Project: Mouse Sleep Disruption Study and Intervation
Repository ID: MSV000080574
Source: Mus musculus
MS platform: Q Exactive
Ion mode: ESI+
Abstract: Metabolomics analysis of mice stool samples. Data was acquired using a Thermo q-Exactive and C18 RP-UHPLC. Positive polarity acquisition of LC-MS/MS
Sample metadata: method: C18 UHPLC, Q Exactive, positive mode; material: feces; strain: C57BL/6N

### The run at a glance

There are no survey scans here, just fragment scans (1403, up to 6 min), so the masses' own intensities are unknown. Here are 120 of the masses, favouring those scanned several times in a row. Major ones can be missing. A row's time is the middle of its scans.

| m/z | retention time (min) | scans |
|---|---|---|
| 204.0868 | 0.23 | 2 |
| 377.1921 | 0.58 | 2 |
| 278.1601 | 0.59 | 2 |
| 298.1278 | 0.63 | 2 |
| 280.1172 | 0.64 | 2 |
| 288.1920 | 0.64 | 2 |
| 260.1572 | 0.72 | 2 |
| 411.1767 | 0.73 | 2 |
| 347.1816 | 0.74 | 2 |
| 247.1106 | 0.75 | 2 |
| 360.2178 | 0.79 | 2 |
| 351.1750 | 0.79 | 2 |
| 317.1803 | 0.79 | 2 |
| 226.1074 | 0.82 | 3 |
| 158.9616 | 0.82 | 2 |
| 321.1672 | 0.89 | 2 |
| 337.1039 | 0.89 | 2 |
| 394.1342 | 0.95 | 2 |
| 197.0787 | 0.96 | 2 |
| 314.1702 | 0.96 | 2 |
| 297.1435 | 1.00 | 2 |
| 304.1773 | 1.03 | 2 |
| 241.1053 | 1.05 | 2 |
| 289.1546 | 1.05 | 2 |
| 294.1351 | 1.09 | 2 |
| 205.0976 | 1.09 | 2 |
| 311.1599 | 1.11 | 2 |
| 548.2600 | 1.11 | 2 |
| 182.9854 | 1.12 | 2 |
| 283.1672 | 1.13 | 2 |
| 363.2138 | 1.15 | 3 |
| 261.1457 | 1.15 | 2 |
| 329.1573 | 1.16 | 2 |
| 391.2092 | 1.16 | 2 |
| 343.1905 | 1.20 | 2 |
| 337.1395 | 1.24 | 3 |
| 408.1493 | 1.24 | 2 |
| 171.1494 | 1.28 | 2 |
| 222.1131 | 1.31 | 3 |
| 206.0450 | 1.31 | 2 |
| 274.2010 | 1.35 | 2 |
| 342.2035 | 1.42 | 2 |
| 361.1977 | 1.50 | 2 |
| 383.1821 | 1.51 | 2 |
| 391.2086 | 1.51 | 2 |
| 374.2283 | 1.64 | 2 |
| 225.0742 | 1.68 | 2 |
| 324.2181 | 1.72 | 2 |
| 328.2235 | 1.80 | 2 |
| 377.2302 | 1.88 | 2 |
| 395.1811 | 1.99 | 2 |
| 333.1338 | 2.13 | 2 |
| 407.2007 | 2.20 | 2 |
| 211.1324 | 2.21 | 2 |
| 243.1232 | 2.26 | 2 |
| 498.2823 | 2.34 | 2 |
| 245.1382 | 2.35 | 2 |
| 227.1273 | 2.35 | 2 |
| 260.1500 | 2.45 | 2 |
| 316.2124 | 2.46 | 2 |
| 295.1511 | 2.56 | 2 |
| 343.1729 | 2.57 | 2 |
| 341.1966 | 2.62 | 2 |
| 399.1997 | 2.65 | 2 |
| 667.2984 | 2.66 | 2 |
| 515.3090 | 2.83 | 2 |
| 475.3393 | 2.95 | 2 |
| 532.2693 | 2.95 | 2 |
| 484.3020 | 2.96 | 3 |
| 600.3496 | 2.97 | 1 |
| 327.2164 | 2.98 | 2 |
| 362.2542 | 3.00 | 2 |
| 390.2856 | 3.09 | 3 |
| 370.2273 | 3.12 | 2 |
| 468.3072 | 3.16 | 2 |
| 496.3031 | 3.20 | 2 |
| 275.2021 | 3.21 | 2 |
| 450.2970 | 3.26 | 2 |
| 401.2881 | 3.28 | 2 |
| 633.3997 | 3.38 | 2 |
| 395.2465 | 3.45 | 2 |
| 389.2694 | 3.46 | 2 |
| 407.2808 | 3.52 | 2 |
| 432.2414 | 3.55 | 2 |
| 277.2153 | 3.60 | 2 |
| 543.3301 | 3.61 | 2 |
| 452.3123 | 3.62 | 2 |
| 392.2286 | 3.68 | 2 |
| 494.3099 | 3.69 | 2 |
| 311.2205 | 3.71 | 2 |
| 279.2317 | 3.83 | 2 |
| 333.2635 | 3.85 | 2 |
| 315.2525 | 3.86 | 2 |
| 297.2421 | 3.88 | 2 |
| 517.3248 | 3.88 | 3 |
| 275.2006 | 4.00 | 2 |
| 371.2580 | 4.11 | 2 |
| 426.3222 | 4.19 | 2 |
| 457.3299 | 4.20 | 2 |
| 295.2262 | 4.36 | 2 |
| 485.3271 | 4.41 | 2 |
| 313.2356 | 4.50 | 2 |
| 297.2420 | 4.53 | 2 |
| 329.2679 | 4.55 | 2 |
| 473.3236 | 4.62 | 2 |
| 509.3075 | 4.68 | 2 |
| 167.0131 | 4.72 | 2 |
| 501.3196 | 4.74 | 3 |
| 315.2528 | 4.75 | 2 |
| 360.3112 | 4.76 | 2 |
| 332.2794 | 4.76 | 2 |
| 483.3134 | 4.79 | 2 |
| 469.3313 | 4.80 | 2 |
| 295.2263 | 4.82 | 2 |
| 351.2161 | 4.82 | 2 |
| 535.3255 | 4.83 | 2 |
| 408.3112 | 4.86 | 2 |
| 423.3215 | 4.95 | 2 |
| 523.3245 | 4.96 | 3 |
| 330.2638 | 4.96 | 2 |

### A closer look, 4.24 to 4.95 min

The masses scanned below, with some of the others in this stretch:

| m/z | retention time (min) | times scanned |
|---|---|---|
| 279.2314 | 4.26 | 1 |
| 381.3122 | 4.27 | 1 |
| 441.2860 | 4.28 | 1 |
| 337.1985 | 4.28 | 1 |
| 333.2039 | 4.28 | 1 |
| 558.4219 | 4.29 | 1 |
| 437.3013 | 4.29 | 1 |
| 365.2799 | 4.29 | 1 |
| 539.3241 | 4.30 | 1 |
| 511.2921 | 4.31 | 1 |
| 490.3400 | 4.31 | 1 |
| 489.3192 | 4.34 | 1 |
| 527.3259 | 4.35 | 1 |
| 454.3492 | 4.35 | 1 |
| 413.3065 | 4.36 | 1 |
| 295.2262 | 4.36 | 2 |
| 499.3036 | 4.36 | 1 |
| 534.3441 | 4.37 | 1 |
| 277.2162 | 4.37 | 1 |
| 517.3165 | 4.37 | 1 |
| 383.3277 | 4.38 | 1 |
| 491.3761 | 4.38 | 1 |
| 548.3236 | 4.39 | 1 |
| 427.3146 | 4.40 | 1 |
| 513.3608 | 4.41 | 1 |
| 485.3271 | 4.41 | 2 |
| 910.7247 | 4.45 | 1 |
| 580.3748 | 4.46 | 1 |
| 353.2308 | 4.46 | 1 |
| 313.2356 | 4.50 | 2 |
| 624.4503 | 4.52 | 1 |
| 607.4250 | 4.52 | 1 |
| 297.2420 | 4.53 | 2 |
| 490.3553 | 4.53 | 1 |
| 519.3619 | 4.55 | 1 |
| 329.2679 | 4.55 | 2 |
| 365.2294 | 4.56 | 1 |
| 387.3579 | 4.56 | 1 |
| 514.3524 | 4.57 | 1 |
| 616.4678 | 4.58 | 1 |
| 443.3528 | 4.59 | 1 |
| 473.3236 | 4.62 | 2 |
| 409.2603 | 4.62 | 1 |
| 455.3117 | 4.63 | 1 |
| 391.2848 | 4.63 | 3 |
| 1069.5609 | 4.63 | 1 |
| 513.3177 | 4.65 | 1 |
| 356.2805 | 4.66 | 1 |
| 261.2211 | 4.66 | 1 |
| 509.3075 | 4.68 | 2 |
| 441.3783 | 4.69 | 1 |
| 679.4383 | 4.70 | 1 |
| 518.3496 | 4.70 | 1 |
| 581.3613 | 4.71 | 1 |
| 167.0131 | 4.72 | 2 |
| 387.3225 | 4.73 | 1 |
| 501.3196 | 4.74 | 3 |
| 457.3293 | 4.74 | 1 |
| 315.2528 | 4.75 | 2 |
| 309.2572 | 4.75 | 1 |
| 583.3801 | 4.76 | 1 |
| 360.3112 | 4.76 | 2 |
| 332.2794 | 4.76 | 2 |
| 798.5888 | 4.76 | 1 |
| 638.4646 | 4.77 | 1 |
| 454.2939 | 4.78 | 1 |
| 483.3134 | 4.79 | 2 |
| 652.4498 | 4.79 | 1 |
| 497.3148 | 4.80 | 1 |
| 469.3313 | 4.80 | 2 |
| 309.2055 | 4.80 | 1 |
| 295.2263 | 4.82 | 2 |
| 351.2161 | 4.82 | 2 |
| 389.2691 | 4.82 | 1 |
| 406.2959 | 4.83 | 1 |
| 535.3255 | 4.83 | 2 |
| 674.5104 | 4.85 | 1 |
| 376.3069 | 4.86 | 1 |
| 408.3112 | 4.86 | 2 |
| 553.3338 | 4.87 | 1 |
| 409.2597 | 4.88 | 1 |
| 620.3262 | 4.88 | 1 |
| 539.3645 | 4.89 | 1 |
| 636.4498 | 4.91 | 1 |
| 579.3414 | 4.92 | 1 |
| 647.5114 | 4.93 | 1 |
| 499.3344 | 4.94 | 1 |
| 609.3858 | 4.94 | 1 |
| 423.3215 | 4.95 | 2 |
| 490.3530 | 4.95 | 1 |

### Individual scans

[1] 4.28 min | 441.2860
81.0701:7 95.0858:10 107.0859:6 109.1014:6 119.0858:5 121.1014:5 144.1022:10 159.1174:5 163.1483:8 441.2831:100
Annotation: Fragments with one fitting formula: 163.1483 C12H19+, 159.1174 C12H15+, 119.0858 C9H11+, 109.1014 C8H13+, 107.0859 C8H11+, 95.0858 C7H11+, 81.0701 C6H9+. Formula: undetermined. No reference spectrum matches.

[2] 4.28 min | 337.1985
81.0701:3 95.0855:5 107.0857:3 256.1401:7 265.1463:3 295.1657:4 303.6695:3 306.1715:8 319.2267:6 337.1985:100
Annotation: Fragments with one fitting formula: 107.0857 C8H11+, 95.0855 C7H11+, 81.0701 C6H9+. Formula: undetermined. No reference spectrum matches.

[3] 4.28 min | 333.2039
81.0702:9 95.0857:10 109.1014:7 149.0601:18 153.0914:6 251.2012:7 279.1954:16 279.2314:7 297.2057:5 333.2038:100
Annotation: Fragments with one fitting formula: 109.1014 C8H13+, 95.0857 C7H11+, 81.0702 C6H9+. Formula candidates: C20H29O4+ 0.18. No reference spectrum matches.

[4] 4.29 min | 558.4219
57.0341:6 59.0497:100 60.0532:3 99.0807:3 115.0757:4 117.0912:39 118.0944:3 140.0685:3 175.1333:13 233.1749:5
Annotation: Likely PPG (9), CC(O)COC(C)COC(C)COC(C)COC(C)COC(C)COC(C)COC(C)COC(C)CO (C27H56O10, [M+NH4]+). (p = 0.89). Class: Organooxygen compounds.
Fragment ions: 233.1749: C12H25O4+ | 175.1333: C9H19O3+ | 117.0912: C6H13O2+ | 115.0757: C6H11O2+ | 59.0497: C3H7O+ | 57.0341: C3H5O+
Structure candidates for C27H56O10 [M+NH4]+, most likely first: PPG (9), CC(O)COC(C)COC(C)COC(C)COC(C)COC(C)COC(C)COC(C)COC(C)CO (89%) | something else (11%)

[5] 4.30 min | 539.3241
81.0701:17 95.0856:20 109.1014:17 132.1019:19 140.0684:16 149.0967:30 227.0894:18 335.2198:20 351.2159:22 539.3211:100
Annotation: Fragments with one fitting formula: 149.0967 C10H13O+, 109.1014 C8H13+, 95.0856 C7H11+, 81.0701 C6H9+. Formula candidates: C30H43N4O5+ 0.13. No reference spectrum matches.

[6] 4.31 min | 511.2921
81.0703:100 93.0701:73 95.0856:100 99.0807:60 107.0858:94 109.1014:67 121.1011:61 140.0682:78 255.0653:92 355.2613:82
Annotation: Fragments with one fitting formula: 109.1014 C8H13+, 107.0858 C8H11+, 95.0856 C7H11+, 93.0701 C7H9+, 81.0703 C6H9+. Formula: undetermined. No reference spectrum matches.

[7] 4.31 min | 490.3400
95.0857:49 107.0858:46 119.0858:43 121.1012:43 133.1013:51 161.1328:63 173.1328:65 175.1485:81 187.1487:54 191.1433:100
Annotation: Fragments with one fitting formula: 173.1328 C13H17+, 161.1328 C12H17+, 119.0858 C9H11+, 107.0858 C8H11+, 95.0857 C7H11+. Formula candidates: C25H48NO8+ 0.08. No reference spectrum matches.

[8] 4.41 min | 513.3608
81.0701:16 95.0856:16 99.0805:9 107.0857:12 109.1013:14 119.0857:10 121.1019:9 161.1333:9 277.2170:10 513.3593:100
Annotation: The ion is C32H49O5+. (p = 1.00). Class: Prenol lipids.
Fragment ions: 513.3593: C32H49O5+ precursor | 277.2170: C18H29O2+ | 161.1333: C12H17+ | 119.0857: C9H11+ | 109.1013: C8H13+ | 107.0857: C8H11+ | 99.0805: C6H11O+ | 95.0856: C7H11+ | 81.0701: C6H9+

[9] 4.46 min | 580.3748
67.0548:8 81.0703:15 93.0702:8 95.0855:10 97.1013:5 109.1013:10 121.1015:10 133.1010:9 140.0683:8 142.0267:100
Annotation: Fragments with one fitting formula: 109.1013 C8H13+, 97.1013 C7H13+, 95.0855 C7H11+, 93.0702 C7H9+, 81.0703 C6H9+, 67.0548 C5H7+. Formula: undetermined. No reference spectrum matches.

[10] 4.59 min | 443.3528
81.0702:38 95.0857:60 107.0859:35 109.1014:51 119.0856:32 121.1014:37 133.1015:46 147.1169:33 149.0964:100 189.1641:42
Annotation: The ion is C29H47O3+. (p = 0.99).
Fragment ions: 189.1641: C14H21+ | 149.0964: C10H13O+ | 147.1169: C11H15+ | 119.0856: C9H11+ | 109.1014: C8H13+ | 107.0859: C8H11+ | 95.0857: C7H11+ | 81.0702: C6H9+

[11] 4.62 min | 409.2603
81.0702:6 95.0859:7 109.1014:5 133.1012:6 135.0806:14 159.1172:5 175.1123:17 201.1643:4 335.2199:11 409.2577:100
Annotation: Formula candidates: C23H37O6+ 0.77. The first would be C23H36O6 as [M+H]+. Under C23H37O6+: assigned product ions: 335.2199 C20H31O4+, 201.1643 C15H21+, 175.1123 C12H15O+, 159.1172 C12H15+, 135.0806 C9H11O+, 109.1014 C8H13+, 95.0859 C7H11+, 81.0702 C6H9+. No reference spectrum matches.

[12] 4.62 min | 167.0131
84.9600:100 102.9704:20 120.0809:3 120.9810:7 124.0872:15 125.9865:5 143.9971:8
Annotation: Likely inorganic or metal-containing ion. (p = 0.80)

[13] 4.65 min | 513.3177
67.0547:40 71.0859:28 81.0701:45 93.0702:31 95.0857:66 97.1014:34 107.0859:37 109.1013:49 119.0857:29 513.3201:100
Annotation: C29H46NaO6+; most likely C29H46O6 as [M+Na]+. No structure assigned. This scan alone may not settle the call. (p = 0.84).
Fragment ions: 513.3201: C29H46NaO6+ precursor | 119.0857: C9H11+ | 109.1013: C8H13+ | 107.0859: C8H11+ | 97.1014: C7H13+ | 95.0857: C7H11+ | 93.0702: C7H9+ | 81.0701: C6H9+ | 71.0859: C5H11+ | 67.0547: C5H7+
Structure candidates for C29H46O6 [M+Na]+, most likely first: C=C(C)C(CC(O)C(C)(O)C1CCC2C3=CC(=O)C4CC(O)C(O)CC4(C)C3CCC21C)C(C)O (12%) | something else (88%)

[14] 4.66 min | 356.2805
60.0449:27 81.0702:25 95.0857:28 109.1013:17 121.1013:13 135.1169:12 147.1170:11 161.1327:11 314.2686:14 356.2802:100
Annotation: C20H38NO4+; most likely C20H37NO4 as [M+H]+. No structure assigned. (p = 0.75).
Fragment ions: 356.2802: C20H38NO4+ precursor | 314.2686: C18H36NO3+ loss of C2H2O | 161.1327: C12H17+ | 147.1170: C11H15+ | 135.1169: C10H15+ | 109.1013: C8H13+ | 95.0857: C7H11+ | 81.0702: C6H9+ | 60.0449: C2H6NO+

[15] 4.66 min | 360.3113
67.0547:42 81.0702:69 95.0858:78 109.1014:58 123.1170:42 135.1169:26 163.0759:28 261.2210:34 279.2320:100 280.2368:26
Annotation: C20H42NO4+; most likely C20H38O4 as [M+NH4]+. No structure assigned. (p = 0.87).
Fragment ions: 279.2320: C18H31O2+ | 261.2210: C18H29O+ | 135.1169: C10H15+ | 123.1170: C9H15+ | 109.1014: C8H13+ | 95.0858: C7H11+ | 81.0702: C6H9+ | 67.0547: C5H7+

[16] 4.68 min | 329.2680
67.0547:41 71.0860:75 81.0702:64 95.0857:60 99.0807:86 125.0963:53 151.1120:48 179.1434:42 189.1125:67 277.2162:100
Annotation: Tentatively the lipid FA 18:1;O2 methyl ester (C19H36O4, [M+H]+). (p = 0.68).
Fragment ions: 277.2162: C18H29O2+ | 189.1125: C9H17O4+ loss of C10H20 | 179.1434: C12H19O+ | 151.1120: C10H15O+ | 125.0963: C8H13O+ | 99.0807: C6H11O+ | 95.0857: C7H11+ | 81.0702: C6H9+ | 71.0860: C5H11+ | 67.0547: C5H7+

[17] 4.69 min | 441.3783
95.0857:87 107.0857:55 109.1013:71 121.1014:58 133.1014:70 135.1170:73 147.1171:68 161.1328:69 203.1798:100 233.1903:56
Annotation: Formula candidates: C24H49N4O3+ 0.60. The first would be C24H48N4O3 as [M+H]+. Under C24H49N4O3+: peaks explained: 233.1903 C16H25O+, 203.1798 C15H23+, 161.1328 C12H17+, 147.1171 C11H15+, 135.1170 C10H15+, 109.1013 C8H13+, 107.0857 C8H11+, 95.0857 C7H11+. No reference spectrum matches.

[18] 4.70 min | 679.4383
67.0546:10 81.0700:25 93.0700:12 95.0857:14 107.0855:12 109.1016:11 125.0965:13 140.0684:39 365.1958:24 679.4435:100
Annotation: Fragments with one fitting formula: 109.1016 C8H13+, 107.0855 C8H11+, 95.0857 C7H11+, 93.0700 C7H9+, 81.0700 C6H9+, 67.0546 C5H7+. Formula: undetermined. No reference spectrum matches.

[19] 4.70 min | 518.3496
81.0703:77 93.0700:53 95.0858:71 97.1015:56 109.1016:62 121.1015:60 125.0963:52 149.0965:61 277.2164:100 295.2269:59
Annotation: Tentative composition C30H48NO6+. This scan alone may not settle the call. (p = 0.86).
Fragment ions: 295.2269: C18H31O3+ | 277.2164: C18H29O2+ | 149.0965: C10H13O+ | 125.0963: C8H13O+ | 109.1016: C8H13+ | 97.1015: C7H13+ | 95.0858: C7H11+ | 93.0700: C7H9+ | 81.0703: C6H9+

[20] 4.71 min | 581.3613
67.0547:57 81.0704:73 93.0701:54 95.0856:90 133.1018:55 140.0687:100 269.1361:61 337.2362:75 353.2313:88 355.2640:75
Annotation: Fragments with one fitting formula: 95.0856 C7H11+, 93.0701 C7H9+, 81.0704 C6H9+, 67.0547 C5H7+. Formula: undetermined. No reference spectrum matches.

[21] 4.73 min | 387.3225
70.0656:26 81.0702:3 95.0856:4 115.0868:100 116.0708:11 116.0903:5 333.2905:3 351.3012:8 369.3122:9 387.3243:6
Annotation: Tentatively 3-hydroxyhexadecanoyl ornithine, CCCCCCCCCCCCCC(O)CC(=O)NC(CCCN)C(=O)O or a related isomer (C21H42N2O4, [M+H]+). (p = 0.56). Class: Carboxylic acids and derivatives.
Fragment ions: 387.3243: C21H43N2O4+ precursor | 369.3122: C21H41N2O3+ loss of H2O | 351.3012: C21H39N2O2+ loss of 2 H2O | 116.0708: C5H10NO2+ | 115.0868: C5H11N2O+ | 70.0656: C4H8N+

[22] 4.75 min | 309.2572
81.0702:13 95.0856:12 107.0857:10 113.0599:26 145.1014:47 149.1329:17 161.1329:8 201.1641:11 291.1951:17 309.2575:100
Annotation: Fragments with one fitting formula: 161.1329 C12H17+, 149.1329 C11H17+, 145.1014 C11H13+, 107.0857 C8H11+, 95.0856 C7H11+, 81.0702 C6H9+. Formula: undetermined. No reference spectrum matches.

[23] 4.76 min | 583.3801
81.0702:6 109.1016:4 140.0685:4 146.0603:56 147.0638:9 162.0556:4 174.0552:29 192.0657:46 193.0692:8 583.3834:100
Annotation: Tentative composition C30H56NaO9+. This ion alone may not settle the call. Much of the strong signal is not assigned to this ion.

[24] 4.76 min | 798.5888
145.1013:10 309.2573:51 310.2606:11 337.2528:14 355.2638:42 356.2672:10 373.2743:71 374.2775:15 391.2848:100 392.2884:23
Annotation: [2M+NH4]+ of C24H38O4; probably 12-Ketolithocholic acid, CC(CCC(=O)O)C1CCC2C3CCC4CC(O)CCC4(C)C3CC(=O)C12C or a near isomer. This ion alone may not settle the call. (p = 0.77).
Fragment ions: 391.2848: C24H39O4+ | 373.2743: C24H37O3+ | 355.2638: C24H35O2+ | 337.2528: C24H33O+ | 309.2573: C23H33+ | 145.1013: C11H13+

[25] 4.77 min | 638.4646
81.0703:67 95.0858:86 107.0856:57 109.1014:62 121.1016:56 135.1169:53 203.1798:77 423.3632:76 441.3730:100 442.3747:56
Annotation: Fragments with one fitting formula: 135.1169 C10H15+, 109.1014 C8H13+, 107.0856 C8H11+, 95.0858 C7H11+, 81.0703 C6H9+. Formula: undetermined. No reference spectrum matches. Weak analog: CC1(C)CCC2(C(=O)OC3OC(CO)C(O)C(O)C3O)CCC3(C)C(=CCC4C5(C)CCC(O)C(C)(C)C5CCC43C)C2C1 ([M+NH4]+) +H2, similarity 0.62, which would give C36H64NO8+.

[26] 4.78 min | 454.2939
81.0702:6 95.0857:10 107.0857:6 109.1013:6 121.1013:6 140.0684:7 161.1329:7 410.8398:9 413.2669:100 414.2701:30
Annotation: Fragments with one fitting formula: 161.1329 C12H17+, 109.1013 C8H13+, 107.0857 C8H11+, 95.0857 C7H11+, 81.0702 C6H9+. Formula: undetermined. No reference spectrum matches.

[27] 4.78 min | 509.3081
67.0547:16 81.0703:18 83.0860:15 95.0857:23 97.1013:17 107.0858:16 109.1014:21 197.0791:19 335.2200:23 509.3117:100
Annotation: Fragments with one fitting formula: 109.1014 C8H13+, 107.0858 C8H11+, 97.1013 C7H13+, 95.0857 C7H11+, 83.0860 C6H11+, 81.0703 C6H9+, 67.0547 C5H7+. Formula candidates: C28H45O8+ 0.48; C26H46NaO8+ 0.33. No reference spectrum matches.

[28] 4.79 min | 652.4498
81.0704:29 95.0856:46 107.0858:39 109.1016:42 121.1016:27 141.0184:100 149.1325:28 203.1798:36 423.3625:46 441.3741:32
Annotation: Fragments with one fitting formula: 149.1325 C11H17+, 109.1016 C8H13+, 107.0858 C8H11+, 95.0856 C7H11+, 81.0704 C6H9+. Formula: undetermined. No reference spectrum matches.

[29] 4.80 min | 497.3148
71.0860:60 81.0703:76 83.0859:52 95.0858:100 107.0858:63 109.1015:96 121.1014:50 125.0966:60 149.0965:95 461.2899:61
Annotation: Formula candidates: C26H46N2O5P+ 0.59; C33H41N2O2+ 0.23. The first would be C26H45N2O5P as [M+H]+. Under C26H46N2O5P+: fragments: 149.0965 C10H13O+, 125.0966 C8H13O+, 109.1015 C8H13+, 107.0858 C8H11+, 95.0858 C7H11+, 83.0859 C6H11+, 81.0703 C6H9+, 71.0860 C5H11+. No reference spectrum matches.

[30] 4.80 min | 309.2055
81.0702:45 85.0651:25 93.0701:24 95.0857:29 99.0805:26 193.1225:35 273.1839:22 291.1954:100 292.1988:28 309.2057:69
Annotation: Tentatively the lipid FA 18:4;O2 (C18H28O4, [M+H]+). (p = 0.57).
Fragment ions: 309.2057: C18H29O4+ precursor | 291.1954: C18H27O3+ loss of H2O | 273.1839: C18H25O2+ loss of 2 H2O | 193.1225: C12H17O2+ loss of C6H12O2 | 99.0805: C6H11O+ | 95.0857: C7H11+ | 93.0701: C7H9+ | 85.0651: C5H9O+ | 81.0702: C6H9+

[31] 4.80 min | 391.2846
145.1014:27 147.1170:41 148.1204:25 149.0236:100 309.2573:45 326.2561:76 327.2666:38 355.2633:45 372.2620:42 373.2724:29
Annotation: Tentatively 12-Ketolithocholic acid, CC(CCC(=O)O)C1CCC2C3CCC4CC(O)CCC4(C)C3CC(=O)C12C or a related isomer (C24H38O4, [M+H]+). (p = 0.69). Class: Steroids and steroid derivatives.
Fragment ions: 373.2724: C24H37O3+ loss of H2O | 355.2633: C24H35O2+ loss of 2 H2O | 327.2666: C23H35O+ loss of CH2O2 + H2O | 309.2573: C23H33+ | 149.0236: C8H5O3+ | 147.1170: C11H15+ | 145.1014: C11H13+
Structure candidates for C24H38O4 [M+H]+, most likely first: 12-Ketolithocholic acid, CC(CCC(=O)O)C1CCC2C3CCC4CC(O)CCC4(C)C3CC(=O)C12C (27%) | 3beta,7alpha-Dihydroxychol-4-en-24-oic Acid, CC(CCC(=O)O)C1CCC2C3C(O)CC4=CC(O)CCC4(C)C3CCC12C (7%) | 3beta-Hydroxy-11-oxo-5beta-cholan-24-oic Acid, CC(CCC(=O)O)C1CCC2C3CCC4CC(O)CCC4(C)C3C(=O)CC12C (5%) | 7beta-Hydroxy-12-oxo-5beta-cholan-24-oic Acid, CC(CCC(=O)O)C1CCC2C3C(O)CC4CCCCC4(C)C3CC(=O)C12C (4%) | something else (57%)

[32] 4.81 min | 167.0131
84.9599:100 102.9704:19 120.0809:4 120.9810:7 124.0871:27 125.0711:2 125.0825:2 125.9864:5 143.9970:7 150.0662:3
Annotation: Reads as calcium adduct ion (CaC5H7N2O2+). (p = 0.89)

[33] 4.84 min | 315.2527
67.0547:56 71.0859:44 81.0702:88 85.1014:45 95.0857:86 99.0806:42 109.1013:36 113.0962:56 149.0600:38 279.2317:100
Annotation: C18H35O4+; most likely C18H34O4 as [M+H]+. No structure assigned. (p = 0.93). Class: Fatty Acyls.
Fragment ions: 279.2317: C18H31O2+ loss of 2 H2O | 113.0962: C7H13O+ | 109.1013: C8H13+ | 99.0806: C6H11O+ | 95.0857: C7H11+ | 85.1014: C6H13+ | 81.0702: C6H9+ | 71.0859: C5H11+ | 67.0547: C5H7+

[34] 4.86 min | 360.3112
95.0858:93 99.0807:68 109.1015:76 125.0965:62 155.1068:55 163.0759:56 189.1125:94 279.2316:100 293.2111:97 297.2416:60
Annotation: C20H42NO4+; most likely C20H38O4 as [M+NH4]+. No structure assigned. (p = 0.75).
Fragment ions: 297.2416: C18H33O3+ | 279.2316: C18H31O2+ | 189.1125: C9H17O4+ loss of C11H25N | 155.1068: C9H15O2+ | 125.0965: C8H13O+ | 109.1015: C8H13+ | 99.0807: C6H11O+ | 95.0858: C7H11+

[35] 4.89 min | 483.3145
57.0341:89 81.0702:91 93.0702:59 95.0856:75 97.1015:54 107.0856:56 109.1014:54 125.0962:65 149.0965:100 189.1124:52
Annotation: Tentative composition C30H43O5+. This ion alone may not settle the call. (p = 0.52).
Fragment ions: 189.1124: C9H17O4+ | 149.0965: C10H13O+ | 125.0962: C8H13O+ | 109.1014: C8H13+ | 107.0856: C8H11+ | 97.1015: C7H13+ | 95.0856: C7H11+ | 93.0702: C7H9+ | 81.0702: C6H9+ | 57.0341: C3H5O+

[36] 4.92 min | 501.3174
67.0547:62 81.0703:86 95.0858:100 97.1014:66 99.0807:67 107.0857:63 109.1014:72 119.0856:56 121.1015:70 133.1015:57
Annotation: The ion is C30H45O6+. This scan alone may not settle the call. (p = 0.93).
Fragment ions: 119.0856: C9H11+ | 109.1014: C8H13+ | 107.0857: C8H11+ | 99.0807: C6H11O+ | 97.1014: C7H13+ | 95.0858: C7H11+ | 81.0703: C6H9+ | 67.0547: C5H7+

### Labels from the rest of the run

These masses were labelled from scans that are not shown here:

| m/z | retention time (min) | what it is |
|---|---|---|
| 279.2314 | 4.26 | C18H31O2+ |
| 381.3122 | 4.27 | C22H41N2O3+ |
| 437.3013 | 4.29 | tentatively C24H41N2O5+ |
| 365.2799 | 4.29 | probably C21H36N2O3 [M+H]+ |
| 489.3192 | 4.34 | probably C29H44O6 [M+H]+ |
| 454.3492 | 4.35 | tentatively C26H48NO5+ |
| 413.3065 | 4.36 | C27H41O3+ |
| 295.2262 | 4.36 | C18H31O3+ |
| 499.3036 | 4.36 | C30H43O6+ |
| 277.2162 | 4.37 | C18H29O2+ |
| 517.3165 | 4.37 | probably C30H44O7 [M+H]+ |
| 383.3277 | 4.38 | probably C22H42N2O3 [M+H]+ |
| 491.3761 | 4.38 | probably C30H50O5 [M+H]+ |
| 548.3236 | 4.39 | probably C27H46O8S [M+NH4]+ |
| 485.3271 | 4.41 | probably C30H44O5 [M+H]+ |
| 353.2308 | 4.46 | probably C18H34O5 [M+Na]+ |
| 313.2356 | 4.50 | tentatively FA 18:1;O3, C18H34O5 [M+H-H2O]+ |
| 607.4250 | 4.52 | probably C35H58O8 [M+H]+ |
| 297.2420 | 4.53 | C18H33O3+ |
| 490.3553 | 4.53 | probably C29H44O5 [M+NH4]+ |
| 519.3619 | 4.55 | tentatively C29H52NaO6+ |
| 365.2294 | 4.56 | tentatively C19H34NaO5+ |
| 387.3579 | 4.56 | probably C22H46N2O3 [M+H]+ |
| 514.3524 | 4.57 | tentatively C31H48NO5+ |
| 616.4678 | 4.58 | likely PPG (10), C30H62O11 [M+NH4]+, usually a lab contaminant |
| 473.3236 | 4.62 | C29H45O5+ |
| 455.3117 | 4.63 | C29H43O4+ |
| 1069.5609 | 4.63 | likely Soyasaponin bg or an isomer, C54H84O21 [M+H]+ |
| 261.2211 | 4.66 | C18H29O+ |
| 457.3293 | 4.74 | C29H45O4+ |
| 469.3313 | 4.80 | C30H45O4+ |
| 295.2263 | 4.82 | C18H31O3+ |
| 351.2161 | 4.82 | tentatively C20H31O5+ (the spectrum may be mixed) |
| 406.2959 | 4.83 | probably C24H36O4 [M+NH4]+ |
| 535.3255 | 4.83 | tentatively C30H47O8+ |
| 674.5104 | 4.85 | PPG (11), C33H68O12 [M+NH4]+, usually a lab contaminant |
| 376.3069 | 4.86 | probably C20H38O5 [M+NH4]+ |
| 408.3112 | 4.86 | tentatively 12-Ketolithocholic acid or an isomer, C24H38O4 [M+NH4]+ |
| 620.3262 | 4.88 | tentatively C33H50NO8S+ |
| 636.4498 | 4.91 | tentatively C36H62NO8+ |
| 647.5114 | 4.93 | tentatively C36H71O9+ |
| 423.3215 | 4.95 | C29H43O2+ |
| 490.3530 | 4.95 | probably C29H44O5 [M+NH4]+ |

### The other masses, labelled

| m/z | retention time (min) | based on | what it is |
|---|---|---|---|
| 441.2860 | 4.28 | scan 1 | unknown |
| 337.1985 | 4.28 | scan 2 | unknown |
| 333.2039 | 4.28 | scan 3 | unknown |
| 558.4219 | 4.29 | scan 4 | likely PPG (9), C27H56O10 [M+NH4]+, usually a lab contaminant |
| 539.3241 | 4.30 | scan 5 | unknown |
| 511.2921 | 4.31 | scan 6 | unknown |
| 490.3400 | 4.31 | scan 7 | unknown |
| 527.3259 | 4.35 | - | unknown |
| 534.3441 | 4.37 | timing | probably [M+NH4]+ of the molecule that gives 517.3165 (C30H44O7) |
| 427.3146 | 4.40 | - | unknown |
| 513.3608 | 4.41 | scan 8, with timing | C32H49O5+, though it may just be [M+Na]+ of the molecule that gives 491.3761 (C30H50O5) |
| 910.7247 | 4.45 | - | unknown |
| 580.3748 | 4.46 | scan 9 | unknown |
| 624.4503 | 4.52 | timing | probably [M+NH4]+ of the molecule that gives 607.4250 (C35H58O8) |
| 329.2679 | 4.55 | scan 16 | tentatively FA 18:1;O2 methyl ester, C19H36O4 [M+H]+ |
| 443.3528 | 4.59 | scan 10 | C29H47O3+ |
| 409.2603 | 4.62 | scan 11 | unknown |
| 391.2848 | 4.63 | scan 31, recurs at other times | tentatively 12-Ketolithocholic acid or an isomer, C24H38O4 [M+H]+ (perhaps background, or a peak's tail) |
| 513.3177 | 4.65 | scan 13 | probably C29H46O6 [M+Na]+ |
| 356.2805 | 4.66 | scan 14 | probably C20H37NO4 [M+H]+ |
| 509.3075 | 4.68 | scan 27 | unknown |
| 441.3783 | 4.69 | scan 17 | unknown |
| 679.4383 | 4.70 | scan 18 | unknown |
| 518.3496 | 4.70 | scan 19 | tentatively C30H48NO6+ |
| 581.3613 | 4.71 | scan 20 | unknown |
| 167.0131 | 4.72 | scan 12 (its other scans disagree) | probably an inorganic or metal-containing ion |
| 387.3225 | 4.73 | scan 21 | tentatively 3-hydroxyhexadecanoyl ornithine or an isomer, C21H42N2O4 [M+H]+ |
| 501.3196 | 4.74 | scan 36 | probably C30H45O6+ |
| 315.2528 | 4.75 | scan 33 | probably C18H34O4 [M+H]+ |
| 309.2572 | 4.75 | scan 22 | unknown |
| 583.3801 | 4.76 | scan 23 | tentatively C30H56NaO9+ (the spectrum may be mixed) |
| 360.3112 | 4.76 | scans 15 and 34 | probably C20H38O4 [M+NH4]+ |
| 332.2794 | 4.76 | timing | probably [M+NH4]+ of the molecule that gives 315.2528 (C18H34O4) |
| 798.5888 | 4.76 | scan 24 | likely 12-Ketolithocholic acid or an isomer, C24H38O4 [2M+NH4]+ |
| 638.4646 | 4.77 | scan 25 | unknown |
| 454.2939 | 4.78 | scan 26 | unknown |
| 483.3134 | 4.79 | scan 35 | tentatively C30H43O5+ |
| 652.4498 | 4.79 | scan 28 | unknown |
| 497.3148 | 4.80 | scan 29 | unknown |
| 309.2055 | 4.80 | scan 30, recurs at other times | tentatively FA 18:4;O2, C18H28O4 [M+H]+ (perhaps background, or a peak's tail) |
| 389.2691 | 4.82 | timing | probably [M+H]+ of the molecule that gives 406.2959 (C24H36O4) |
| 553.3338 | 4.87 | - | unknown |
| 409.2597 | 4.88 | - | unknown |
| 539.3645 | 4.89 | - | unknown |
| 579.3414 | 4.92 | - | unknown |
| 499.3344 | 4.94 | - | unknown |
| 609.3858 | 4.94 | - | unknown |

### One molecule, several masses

- At 4.37 min, 2 masses probably come from one molecule, C30H44O7: 517.3165 [M+H]+ and 534.3441 [M+NH4]+.
- At 4.52 min, 2 masses probably come from one molecule, C35H58O8: 607.4250 [M+H]+ and 624.4503 [M+NH4]+.
- At 4.75 min, 2 masses probably come from one molecule, C18H34O4: 315.2528 [M+H]+ and 332.2794 [M+NH4]+.
- At 4.83 min, 2 masses probably come from one molecule, C24H36O4: 406.2959 [M+NH4]+ and 389.2691 [M+H]+.